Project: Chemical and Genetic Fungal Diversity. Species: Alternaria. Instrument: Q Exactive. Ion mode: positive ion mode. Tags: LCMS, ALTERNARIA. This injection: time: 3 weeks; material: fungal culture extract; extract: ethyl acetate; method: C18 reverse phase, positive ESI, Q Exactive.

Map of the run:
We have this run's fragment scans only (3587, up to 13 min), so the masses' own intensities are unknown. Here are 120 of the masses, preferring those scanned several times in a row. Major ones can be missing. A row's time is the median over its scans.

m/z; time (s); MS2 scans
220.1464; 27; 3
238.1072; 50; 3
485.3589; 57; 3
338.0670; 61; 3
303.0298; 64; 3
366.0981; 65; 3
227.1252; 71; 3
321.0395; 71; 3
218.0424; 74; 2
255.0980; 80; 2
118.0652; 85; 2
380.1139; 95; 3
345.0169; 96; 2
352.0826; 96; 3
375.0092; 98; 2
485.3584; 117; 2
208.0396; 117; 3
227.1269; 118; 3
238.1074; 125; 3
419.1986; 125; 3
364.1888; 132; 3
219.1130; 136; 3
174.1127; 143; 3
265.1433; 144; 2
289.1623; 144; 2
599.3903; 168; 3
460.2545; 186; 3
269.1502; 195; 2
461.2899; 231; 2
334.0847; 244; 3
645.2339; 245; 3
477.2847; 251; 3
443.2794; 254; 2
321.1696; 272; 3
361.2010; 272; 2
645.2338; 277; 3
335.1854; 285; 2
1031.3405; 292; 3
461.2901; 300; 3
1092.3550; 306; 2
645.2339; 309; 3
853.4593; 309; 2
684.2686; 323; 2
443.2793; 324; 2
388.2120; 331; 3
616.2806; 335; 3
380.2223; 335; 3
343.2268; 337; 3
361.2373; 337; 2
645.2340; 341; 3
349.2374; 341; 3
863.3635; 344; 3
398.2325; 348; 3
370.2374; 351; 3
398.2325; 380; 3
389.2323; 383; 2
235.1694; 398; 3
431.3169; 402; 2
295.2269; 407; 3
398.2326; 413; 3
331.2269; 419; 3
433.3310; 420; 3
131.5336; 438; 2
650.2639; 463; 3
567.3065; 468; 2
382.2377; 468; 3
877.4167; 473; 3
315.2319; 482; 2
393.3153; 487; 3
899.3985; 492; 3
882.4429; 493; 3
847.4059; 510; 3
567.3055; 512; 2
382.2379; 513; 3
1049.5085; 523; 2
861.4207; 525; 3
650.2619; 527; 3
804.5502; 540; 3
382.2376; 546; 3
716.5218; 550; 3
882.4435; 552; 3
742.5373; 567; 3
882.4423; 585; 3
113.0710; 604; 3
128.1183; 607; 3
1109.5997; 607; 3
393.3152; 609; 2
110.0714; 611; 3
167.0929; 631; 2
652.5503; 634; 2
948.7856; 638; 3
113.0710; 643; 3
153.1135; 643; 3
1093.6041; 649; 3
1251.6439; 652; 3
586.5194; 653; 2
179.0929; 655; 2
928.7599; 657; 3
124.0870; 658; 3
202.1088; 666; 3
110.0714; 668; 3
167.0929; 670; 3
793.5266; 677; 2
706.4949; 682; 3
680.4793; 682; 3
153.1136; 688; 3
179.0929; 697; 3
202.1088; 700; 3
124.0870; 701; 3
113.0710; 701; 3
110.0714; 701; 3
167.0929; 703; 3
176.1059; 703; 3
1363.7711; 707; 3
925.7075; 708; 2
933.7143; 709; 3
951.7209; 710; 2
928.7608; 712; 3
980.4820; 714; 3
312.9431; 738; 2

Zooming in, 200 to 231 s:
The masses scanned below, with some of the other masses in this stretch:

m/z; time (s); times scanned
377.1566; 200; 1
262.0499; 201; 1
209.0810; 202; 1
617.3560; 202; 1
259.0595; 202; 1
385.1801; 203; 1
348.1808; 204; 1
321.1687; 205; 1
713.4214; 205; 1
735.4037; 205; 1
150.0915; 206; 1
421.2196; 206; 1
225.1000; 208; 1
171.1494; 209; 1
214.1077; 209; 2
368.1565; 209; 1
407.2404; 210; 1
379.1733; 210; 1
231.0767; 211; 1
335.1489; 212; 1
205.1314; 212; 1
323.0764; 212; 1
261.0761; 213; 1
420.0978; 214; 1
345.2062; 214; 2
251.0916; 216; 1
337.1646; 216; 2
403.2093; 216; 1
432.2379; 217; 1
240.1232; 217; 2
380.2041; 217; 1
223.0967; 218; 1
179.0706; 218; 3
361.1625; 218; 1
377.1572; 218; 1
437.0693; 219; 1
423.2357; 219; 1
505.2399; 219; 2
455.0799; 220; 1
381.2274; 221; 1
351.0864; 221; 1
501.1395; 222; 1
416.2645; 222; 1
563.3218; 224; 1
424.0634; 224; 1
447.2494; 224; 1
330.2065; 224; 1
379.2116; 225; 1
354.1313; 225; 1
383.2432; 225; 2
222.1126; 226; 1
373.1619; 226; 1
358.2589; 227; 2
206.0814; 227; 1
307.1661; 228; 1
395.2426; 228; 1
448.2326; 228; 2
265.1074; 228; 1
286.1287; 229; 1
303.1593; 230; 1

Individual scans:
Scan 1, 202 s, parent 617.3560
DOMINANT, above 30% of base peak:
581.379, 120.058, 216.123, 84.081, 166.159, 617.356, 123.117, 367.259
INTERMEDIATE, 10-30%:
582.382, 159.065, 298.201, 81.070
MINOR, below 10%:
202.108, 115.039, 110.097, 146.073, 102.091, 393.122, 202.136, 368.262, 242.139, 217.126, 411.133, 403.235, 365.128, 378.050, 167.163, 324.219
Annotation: Mass differences fit HCl to 581.379. Fragments with one fitting formula: 166.159 C11H20N+, 159.065 C7H11O4+, 123.117 C9H15+, 115.039 C5H7O3+, 110.097 C7H12N+, 102.091 C5H12NO+, 84.081 C5H10N+, 81.070 C6H9+. Commonly read as 84.081 (lysine or pipecolate immonium), though other structures fit.

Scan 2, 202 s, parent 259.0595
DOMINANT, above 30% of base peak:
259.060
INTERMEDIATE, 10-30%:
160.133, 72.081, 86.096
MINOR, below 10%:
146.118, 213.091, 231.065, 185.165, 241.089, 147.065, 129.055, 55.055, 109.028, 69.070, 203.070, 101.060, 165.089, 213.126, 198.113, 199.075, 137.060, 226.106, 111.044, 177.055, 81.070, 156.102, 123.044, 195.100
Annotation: Mass differences fit CO to 231.065. Fragments with one fitting formula: 147.065 C6H11O4+, 137.060 C8H9O2+, 129.055 C6H9O3+, 111.044 C6H7O2+, 109.028 C6H5O2+, 101.060 C5H9O2+, 81.070 C6H9+, 72.081 C4H10N+, 69.070 C5H9+, 55.055 C4H7+.

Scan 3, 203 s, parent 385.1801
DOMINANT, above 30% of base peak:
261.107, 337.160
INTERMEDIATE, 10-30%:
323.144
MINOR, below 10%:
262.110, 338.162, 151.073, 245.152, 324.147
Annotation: Ion formula probably C13H26N6NaO6+.
Structure candidates for C13H26N6O6 [M+Na]+, most likely first: COCN(COC)c1nc(N(CO)CO)nc(N(COC)COC)n1: 32%; COCN(CO)c1nc(N(CO)COC)nc(N(COC)COC)n1: 12%; none of these: 56%
Fragment ions: 337.160 = C12H22N6NaO4+ (loss of CH4O2); 323.144 = C11H20N6NaO4+ (loss of C2H6O2); 261.107 = C8H15N5O5+•

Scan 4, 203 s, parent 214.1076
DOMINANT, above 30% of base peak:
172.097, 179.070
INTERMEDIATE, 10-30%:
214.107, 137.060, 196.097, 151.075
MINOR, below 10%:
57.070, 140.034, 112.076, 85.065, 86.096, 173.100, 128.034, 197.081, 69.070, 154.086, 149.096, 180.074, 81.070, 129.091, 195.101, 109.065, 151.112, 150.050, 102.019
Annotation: Likely formula C10H15NO4 ([M+H]+, ion C10H16NO4+).
Fragment ions: 214.107 = C10H16NO4+ precursor; 197.081 = C10H13O4+ (loss of NH3); 196.097 = C10H14NO3+ (loss of H2O); 179.070 = C10H11O3+ (loss of H2O + NH3); 172.097 = C8H14NO3+ (loss of C2H2O); 151.075 = C9H11O2+ (loss of CH5NO2); 140.034 = C6H6NO3+ (loss of C4H10O); 137.060 = C8H9O2+ (loss of C2H7NO2); 128.034 = C5H6NO3+ (loss of C5H10O); 112.076 = C6H10NO+; 86.096 = C5H12N+; 85.065 = C5H9O+; 69.070 = C5H9+; 57.070 = C4H9+

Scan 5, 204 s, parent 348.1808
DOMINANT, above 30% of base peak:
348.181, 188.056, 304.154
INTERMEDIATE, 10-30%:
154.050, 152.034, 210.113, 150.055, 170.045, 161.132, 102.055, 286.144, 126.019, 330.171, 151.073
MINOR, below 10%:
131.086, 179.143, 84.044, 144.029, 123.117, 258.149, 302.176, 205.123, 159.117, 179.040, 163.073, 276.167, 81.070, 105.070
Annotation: Likely formula C19H25NO5 ([M+H]+, ion C19H26NO5+).
Fragment ions: 348.181 = C19H26NO5+ precursor; 330.171 = C19H24NO4+ (loss of H2O); 304.154 = C17H22NO4+ (loss of C2H4O); 302.176 = C18H24NO3+ (loss of CH2O2); 286.144 = C17H20NO3+ (loss of C2H6O2); 258.149 = C16H20NO2+ (loss of C3H6O3); 210.113 = C11H16NO3+; 205.123 = C13H17O2+; 188.056 = C7H10NO5+; 179.143 = C12H19O+; 170.045 = C7H8NO4+; 161.132 = C12H17+; 159.117 = C12H15+; 154.050 = C7H8NO3+; 152.034 = C7H6NO3+; 150.055 = C8H8NO2+; 144.029 = C5H6NO4+; 131.086 = C10H11+; 126.019 = C5H4NO3+; 123.117 = C9H15+; 105.070 = C8H9+; 102.055 = C4H8NO2+; 84.044 = C4H6NO+; 81.070 = C6H9+

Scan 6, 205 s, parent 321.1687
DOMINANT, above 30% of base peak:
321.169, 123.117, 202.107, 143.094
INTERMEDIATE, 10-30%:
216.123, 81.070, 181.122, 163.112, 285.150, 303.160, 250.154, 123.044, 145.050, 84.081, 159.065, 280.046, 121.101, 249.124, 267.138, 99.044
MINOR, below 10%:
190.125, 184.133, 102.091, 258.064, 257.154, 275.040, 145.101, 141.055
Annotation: Mass differences fit 3 H2O to 267.138, CH2O2 + H2O to 257.154. Fragments with one fitting formula: 163.112 C11H15O+, 159.065 C7H11O4+, 145.101 C11H13+, 145.050 C6H9O4+, 141.055 C7H9O3+, 123.117 C9H15+, 123.044 C7H7O2+, 121.101 C9H13+, 102.091 C5H12NO+, 99.044 C5H7O2+, 84.081 C5H10N+, 81.070 C6H9+. Commonly read as 84.081 (lysine or pipecolate immonium), though other structures fit.

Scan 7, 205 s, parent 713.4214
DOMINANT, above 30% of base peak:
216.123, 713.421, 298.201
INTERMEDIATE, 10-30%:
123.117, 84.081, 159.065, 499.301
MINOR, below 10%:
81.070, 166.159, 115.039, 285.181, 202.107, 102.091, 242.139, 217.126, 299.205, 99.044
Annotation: Ion formula probably C36H61N2O12+.
Fragment ions: 713.421 = C36H61N2O12+ precursor; 499.301 = C25H43N2O8+; 298.201 = C16H28NO4+; 285.181 = C14H25N2O4+; 242.139 = C12H20NO4+; 216.123 = C10H18NO4+; 202.107 = C9H16NO4+; 166.159 = C11H20N+; 159.065 = C7H11O4+; 123.117 = C9H15+; 115.039 = C5H7O3+; 102.091 = C5H12NO+; 84.081 = C5H10N+; 81.070 = C6H9+

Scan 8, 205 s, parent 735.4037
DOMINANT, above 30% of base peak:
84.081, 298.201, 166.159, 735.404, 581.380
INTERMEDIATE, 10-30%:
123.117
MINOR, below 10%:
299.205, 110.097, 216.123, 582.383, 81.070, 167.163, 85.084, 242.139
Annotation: Fragments with one fitting formula: 166.159 C11H20N+, 123.117 C9H15+, 110.097 C7H12N+, 84.081 C5H10N+. Commonly read as 84.081 (lysine or pipecolate immonium), though other structures fit.

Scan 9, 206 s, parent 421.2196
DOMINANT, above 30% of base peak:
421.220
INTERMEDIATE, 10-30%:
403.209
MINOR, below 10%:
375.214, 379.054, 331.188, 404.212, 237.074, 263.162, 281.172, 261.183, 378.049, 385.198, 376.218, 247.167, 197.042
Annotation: Likely formula C21H34O7 ([M+Na]+, ion C21H34NaO7+).
Fragment ions: 421.220 = C21H34NaO7+ precursor; 403.209 = C21H32NaO6+ (loss of H2O); 375.214 = C20H32NaO5+ (loss of CH2O2); 331.188 = C18H28NaO4+ (loss of C3H6O3); 281.172 = C14H26NaO4+; 263.162 = C14H24NaO3+; 261.183 = C15H26NaO2+; 247.167 = C14H24NaO2+; 237.074 = C10H14NaO5+; 197.042 = C7H10NaO5+

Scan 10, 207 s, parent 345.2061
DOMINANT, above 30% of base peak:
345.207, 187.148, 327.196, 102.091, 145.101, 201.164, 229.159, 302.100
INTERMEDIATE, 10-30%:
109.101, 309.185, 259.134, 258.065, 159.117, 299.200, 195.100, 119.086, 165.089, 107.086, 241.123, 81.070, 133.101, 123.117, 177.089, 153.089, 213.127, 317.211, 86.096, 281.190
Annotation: Mass differences fit H2O to 327.196, CO to 317.211, 2 H2O to 309.185, CH2O2 to 299.200. Fragments with one fitting formula: 159.117 C12H15+, 145.101 C11H13+, 133.101 C10H13+, 123.117 C9H15+, 119.086 C9H11+, 109.101 C8H13+, 107.086 C8H11+, 102.091 C5H12NO+, 86.096 C5H12N+, 81.070 C6H9+. Commonly read as 86.096 (leucine or isoleucine immonium), though other structures fit.

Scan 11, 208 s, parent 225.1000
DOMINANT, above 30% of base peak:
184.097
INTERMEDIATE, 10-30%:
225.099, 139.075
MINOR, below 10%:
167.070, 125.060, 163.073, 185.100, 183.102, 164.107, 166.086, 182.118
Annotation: Composition C12H14N2NaO+; not identified further. Class: Indoles and derivatives. Another ion of the same compound would help confirm this.
Fragment ions: 225.099 = C12H14N2NaO+ precursor; 184.097 = C10H13N2Na+•

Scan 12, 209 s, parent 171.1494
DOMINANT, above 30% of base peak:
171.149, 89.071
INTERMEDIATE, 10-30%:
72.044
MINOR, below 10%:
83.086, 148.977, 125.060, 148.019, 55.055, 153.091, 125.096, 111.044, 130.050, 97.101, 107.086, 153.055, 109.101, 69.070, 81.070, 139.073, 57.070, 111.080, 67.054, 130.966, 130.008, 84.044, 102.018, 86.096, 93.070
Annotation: [M+H]+ of C9H18N2O; best candidate, uncertain: 3-Cyclohexyl-1,1-dimethylurea, CN(C)C(=O)NC1CCCCC1.
Structure candidates for C9H18N2O [M+H]+, most likely first: 3-Cyclohexyl-1,1-dimethylurea, CN(C)C(=O)NC1CCCCC1: 63%; none of these: 37%
Fragment ions: 171.149 = C9H19N2O+ precursor; 125.096 = C8H13O+ (loss of CH6N2); 97.101 = C7H13+ (loss of C2H6N2O); 89.071 = C3H9N2O+ (loss of C6H10); 83.086 = C6H11+ (loss of C3H8N2O); 72.044 = C3H6NO+ (loss of C6H13N); 55.055 = C4H7+

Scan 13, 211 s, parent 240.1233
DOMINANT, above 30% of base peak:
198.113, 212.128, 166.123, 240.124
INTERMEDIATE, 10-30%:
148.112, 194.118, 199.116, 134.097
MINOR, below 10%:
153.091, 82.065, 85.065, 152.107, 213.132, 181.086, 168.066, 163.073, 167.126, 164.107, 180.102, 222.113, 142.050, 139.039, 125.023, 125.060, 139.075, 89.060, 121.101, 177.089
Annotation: Composition C12H18NO4+; not identified further.
Fragment ions: 240.124 = C12H18NO4+ precursor; 212.128 = C11H18NO3+ (loss of CO); 198.113 = C10H16NO3+ (loss of C2H2O); 194.118 = C11H16NO2+ (loss of CH2O2); 181.086 = C10H13O3+ (loss of C2H5NO); 168.066 = C8H10NO3+ (loss of C4H8O); 166.123 = C10H16NO+ (loss of C2H2O3); 164.107 = C10H14NO+ (loss of C2H4O3); 153.091 = C9H13O2+ (loss of C3H5NO2); 152.107 = C9H14NO+ (loss of C3H4O3); 148.112 = C10H14N+ (loss of C2H4O4); 134.097 = C9H12N+; 85.065 = C5H9O+; 82.065 = C5H8N+

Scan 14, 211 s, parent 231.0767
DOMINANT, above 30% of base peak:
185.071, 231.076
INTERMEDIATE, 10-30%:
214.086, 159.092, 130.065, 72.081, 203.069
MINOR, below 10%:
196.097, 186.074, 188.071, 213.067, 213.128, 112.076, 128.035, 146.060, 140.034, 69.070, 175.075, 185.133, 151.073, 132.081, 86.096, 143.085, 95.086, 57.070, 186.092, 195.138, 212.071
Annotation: Composition C12H11N2O3+; not identified further.
Fragment ions: 231.076 = C12H11N2O3+ precursor; 213.067 = C12H9N2O2+ (loss of H2O); 188.071 = C11H10NO2+ (loss of HNCO); 185.071 = C11H9N2O+ (loss of CH2O2); 159.092 = C10H11N2+ (loss of C2O3); 130.065 = C9H8N+

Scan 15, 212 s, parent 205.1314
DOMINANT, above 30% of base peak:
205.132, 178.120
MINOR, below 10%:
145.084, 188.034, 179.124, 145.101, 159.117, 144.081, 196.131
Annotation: Composition C10H18N2NaO+; not identified further.
Fragment ions: 205.132 = C10H18N2NaO+ precursor; 178.120 = C9H17NNaO+ (loss of HCN)

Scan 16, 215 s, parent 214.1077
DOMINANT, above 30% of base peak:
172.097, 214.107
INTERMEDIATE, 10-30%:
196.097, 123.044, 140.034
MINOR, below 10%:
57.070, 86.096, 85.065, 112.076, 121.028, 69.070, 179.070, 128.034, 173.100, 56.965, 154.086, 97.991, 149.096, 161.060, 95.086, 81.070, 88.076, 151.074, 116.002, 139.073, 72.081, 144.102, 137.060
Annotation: Likely formula C10H15NO4 ([M+H]+, ion C10H16NO4+).
Fragment ions: 214.107 = C10H16NO4+ precursor; 196.097 = C10H14NO3+ (loss of H2O); 179.070 = C10H11O3+ (loss of H2O + NH3); 172.097 = C8H14NO3+ (loss of C2H2O); 154.086 = C8H12NO2+ (loss of C2H4O2); 140.034 = C6H6NO3+ (loss of C4H10O); 128.034 = C5H6NO3+ (loss of C5H10O); 123.044 = C7H7O2+ (loss of C3H9NO2); 121.028 = C7H5O2+; 112.076 = C6H10NO+; 86.096 = C5H12N+; 85.065 = C5H9O+; 69.070 = C5H9+; 57.070 = C4H9+

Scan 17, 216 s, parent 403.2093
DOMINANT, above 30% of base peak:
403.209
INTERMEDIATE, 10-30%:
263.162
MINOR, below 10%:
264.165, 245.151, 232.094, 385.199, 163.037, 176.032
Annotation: Likely formula C21H32O6 ([M+Na]+, ion C21H32NaO6+).
Fragment ions: 403.209 = C21H32NaO6+ precursor; 385.199 = C21H30NaO5+ (loss of H2O); 263.162 = C14H24NaO3+; 245.151 = C14H22NaO2+

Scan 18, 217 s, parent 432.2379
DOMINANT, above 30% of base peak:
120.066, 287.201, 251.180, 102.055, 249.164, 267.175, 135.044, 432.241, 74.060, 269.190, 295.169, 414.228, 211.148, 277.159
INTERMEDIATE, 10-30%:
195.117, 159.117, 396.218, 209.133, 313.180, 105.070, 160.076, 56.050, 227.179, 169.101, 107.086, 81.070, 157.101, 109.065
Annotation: Ion formula probably C24H34NO6+.
Fragment ions: 432.241 = C24H34NO6+ precursor; 414.228 = C24H32NO5+ (loss of H2O); 396.218 = C24H30NO4+ (loss of 2 H2O); 313.180 = C20H25O3+; 295.169 = C20H23O2+; 287.201 = C19H27O2+; 269.190 = C19H25O+; 267.175 = C19H23O+; 251.180 = C19H23+; 249.164 = C19H21+; 227.179 = C17H23+; 211.148 = C16H19+; 209.133 = C16H17+; 195.117 = C15H15+; 169.101 = C13H13+; 160.076 = C10H10NO+; 159.117 = C12H15+; 157.101 = C12H13+; 135.044 = C8H7O2+; 120.066 = C4H10NO3+; 109.065 = C7H9O+; 107.086 = C8H11+; 105.070 = C8H9+; 102.055 = C4H8NO2+; 81.070 = C6H9+; 74.060 = C3H8NO+; 56.050 = C3H6N+

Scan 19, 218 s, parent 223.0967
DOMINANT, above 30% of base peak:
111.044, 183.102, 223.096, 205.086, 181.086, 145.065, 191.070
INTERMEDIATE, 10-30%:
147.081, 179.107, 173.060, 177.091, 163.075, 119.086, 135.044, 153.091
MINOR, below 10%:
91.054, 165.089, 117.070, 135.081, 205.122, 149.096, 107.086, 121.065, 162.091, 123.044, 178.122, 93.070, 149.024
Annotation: Composition C12H15O4+; not identified further.
Fragment ions: 223.096 = C12H15O4+ precursor; 205.086 = C12H13O3+ (loss of H2O); 191.070 = C11H11O3+ (loss of CH4O); 181.086 = C10H13O3+ (loss of C2H2O); 179.107 = C11H15O2+ (loss of CO2); 177.091 = C11H13O2+ (loss of CH2O2); 173.060 = C11H9O2+; 163.075 = C10H11O2+ (loss of C2H4O2); 153.091 = C9H13O2+ (loss of C3H2O2); 149.096 = C10H13O+ (loss of C2H2O3); 149.024 = C8H5O3+ (loss of C4H10O); 147.081 = C10H11O+ (loss of C2H4O3); 145.065 = C10H9O+ (loss of C2H6O3); 135.081 = C9H11O+ (loss of C3H4O3); 135.044 = C8H7O2+ (loss of C4H8O2); 123.044 = C7H7O2+; 121.065 = C8H9O+; 119.086 = C9H11+; 117.070 = C9H9+; 111.044 = C6H7O2+; 107.086 = C8H11+; 93.070 = C7H9+; 91.054 = C7H7+

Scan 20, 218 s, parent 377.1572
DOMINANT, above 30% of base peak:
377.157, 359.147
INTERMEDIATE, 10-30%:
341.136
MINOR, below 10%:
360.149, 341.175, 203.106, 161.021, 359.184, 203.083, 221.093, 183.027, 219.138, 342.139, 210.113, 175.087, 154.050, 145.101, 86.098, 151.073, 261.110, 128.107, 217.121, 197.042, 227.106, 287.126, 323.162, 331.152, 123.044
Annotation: Likely formula C18H26O7 ([M+Na]+, ion C18H26NaO7+).
Fragment ions: 377.157 = C18H26NaO7+ precursor; 359.147 = C18H24NaO6+ (loss of H2O); 219.138 = C14H19O2+; 203.106 = C13H15O2+; 183.027 = C6H8NaO5+; 161.021 = C7H6NaO3+

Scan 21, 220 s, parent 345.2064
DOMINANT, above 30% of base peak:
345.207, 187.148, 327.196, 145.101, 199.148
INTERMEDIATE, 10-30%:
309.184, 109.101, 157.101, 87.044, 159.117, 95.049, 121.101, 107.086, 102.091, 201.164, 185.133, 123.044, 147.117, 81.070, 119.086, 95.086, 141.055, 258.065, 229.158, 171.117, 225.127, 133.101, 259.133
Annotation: Composition C21H29O4+; not identified further.
Fragment ions: 345.207 = C21H29O4+ precursor; 327.196 = C21H27O3+ (loss of H2O); 259.133 = C16H19O3+ (loss of C5H10O); 229.158 = C16H21O+; 225.127 = C16H17O+; 201.164 = C15H21+; 199.148 = C15H19+; 187.148 = C14H19+; 185.133 = C14H17+; 171.117 = C13H15+; 159.117 = C12H15+; 157.101 = C12H13+; 147.117 = C11H15+; 145.101 = C11H13+; 141.055 = C7H9O3+; 133.101 = C10H13+; 123.044 = C7H7O2+; 121.101 = C9H13+; 119.086 = C9H11+; 109.101 = C8H13+; 107.086 = C8H11+; 95.086 = C7H11+; 95.049 = C6H7O+; 87.044 = C4H7O2+; 81.070 = C6H9+

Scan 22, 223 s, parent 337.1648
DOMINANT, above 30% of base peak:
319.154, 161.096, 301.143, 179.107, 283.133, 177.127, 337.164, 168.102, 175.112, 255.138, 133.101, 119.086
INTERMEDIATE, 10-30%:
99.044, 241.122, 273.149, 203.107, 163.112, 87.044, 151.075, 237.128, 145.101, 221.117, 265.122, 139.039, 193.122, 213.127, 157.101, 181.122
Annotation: Likely formula C18H24O6 ([M+H]+, ion C18H25O6+).
Structure candidates for C18H24O6 [M+H]+, most likely first: Dihydrotetrodecamycin, CC1OC(=O)C2=C1OC1C(O)C3(O)CCCCC3C(C)(C2=O)C1C: 5%; CC(CCC(=O)O)C1=CCC2(C)OC3=C(CC12)C(=O)C(O)CC3O (in silico): 3%; none of these: 92%
Fragment ions: 337.164 = C18H25O6+ precursor; 319.154 = C18H23O5+ (loss of H2O); 301.143 = C18H21O4+ (loss of 2 H2O); 283.133 = C18H19O3+ (loss of 3 H2O); 273.149 = C17H21O3+ (loss of CH2O2 + H2O); 265.122 = C18H17O2+; 255.138 = C17H19O2+; 241.122 = C16H17O2+; 237.128 = C17H17O+; 221.117 = C13H17O3+; 213.127 = C15H17O+; 203.107 = C13H15O2+; 193.122 = C12H17O2+; 181.122 = C11H17O2+; 179.107 = C11H15O2+; 177.127 = C12H17O+; 175.112 = C12H15O+; 163.112 = C11H15O+; 161.096 = C11H13O+; 157.101 = C12H13+; 151.075 = C9H11O2+; 145.101 = C11H13+; 139.039 = C7H7O3+; 133.101 = C10H13+; 119.086 = C9H11+; 99.044 = C5H7O2+; 87.044 = C4H7O2+

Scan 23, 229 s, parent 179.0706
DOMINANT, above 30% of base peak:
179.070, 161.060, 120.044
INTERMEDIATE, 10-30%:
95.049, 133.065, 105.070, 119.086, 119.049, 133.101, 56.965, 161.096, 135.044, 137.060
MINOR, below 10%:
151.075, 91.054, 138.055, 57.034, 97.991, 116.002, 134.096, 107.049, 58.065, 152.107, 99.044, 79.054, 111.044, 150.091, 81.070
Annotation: Likely formula C10H10O3 ([M+H]+, ion C10H11O3+).
Fragment ions: 179.070 = C10H11O3+ precursor; 161.060 = C10H9O2+ (loss of H2O); 151.075 = C9H11O2+ (loss of CO); 137.060 = C8H9O2+ (loss of C2H2O); 135.044 = C8H7O2+ (loss of C2H4O); 133.065 = C9H9O+ (loss of CH2O2); 119.049 = C8H7O+ (loss of C2H4O2); 111.044 = C6H7O2+ (loss of C4H4O); 107.049 = C7H7O+ (loss of C3H4O2); 105.070 = C8H9+ (loss of C2H2O3); 99.044 = C5H7O2+ (loss of C5H4O); 95.049 = C6H7O+ (loss of C4H4O2); 91.054 = C7H7+ (loss of C3H4O3); 81.070 = C6H9+ (loss of C4H2O3); 79.054 = C6H7+; 57.034 = C3H5O+

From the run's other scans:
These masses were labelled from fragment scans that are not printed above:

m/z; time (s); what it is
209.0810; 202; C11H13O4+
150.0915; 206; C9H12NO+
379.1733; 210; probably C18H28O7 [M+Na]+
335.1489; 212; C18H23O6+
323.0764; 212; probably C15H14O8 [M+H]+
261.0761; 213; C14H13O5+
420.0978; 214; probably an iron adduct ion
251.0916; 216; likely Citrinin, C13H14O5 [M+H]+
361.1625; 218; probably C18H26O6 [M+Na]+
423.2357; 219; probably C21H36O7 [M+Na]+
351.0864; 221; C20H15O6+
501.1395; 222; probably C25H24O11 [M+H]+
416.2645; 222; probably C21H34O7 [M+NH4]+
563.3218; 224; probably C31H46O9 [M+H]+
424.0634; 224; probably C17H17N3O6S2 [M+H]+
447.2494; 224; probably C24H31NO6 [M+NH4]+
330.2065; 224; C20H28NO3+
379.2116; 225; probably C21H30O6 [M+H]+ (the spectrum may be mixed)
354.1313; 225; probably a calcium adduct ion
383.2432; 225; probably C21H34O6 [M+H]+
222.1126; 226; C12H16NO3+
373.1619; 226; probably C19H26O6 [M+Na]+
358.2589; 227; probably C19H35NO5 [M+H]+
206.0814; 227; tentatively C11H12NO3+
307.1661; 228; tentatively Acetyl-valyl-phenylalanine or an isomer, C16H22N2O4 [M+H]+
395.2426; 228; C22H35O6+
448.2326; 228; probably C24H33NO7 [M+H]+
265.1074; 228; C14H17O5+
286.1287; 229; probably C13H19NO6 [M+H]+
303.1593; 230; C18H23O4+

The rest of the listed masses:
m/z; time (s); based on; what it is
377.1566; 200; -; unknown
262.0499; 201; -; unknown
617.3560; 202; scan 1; unknown
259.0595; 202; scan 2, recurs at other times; unknown (perhaps background, or a peak's tail)
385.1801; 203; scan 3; tentatively C13H26N6NaO6+
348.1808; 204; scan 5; probably C19H25NO5 [M+H]+
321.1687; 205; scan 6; unknown
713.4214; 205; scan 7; tentatively C36H61N2O12+
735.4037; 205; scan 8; unknown
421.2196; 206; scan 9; probably C21H34O7 [M+Na]+
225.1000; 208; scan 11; probably C12H14N2NaO+
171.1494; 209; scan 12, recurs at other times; tentatively 3-Cyclohexyl-1,1-dimethylurea, C9H18N2O [M+H]+ (perhaps background, or a peak's tail)
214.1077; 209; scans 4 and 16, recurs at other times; probably C10H15NO4 [M+H]+ (perhaps background, or a peak's tail)
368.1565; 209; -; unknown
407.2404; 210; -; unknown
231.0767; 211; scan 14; C12H11N2O3+
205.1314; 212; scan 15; C10H18N2NaO+
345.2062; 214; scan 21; C21H29O4+
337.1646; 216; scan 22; probably C18H24O6 [M+H]+
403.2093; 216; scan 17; probably C21H32O6 [M+Na]+
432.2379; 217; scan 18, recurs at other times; tentatively C24H34NO6+ (perhaps background, or a peak's tail)
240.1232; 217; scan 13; C12H18NO4+
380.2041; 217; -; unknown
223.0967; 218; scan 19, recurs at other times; C12H15O4+ (perhaps background, or a peak's tail)
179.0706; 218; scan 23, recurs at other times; probably C10H10O3 [M+H]+ (perhaps background, or a peak's tail)
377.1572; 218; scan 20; probably C18H26O7 [M+Na]+
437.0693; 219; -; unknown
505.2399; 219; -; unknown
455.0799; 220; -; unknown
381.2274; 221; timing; probably [M+H]+ of the molecule that gives 403.2093 (C21H32O6)

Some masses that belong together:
- At 216 s, 2 masses probably come from one molecule, C21H32O6: 403.2093 [M+Na]+ and 381.2274 [M+H]+.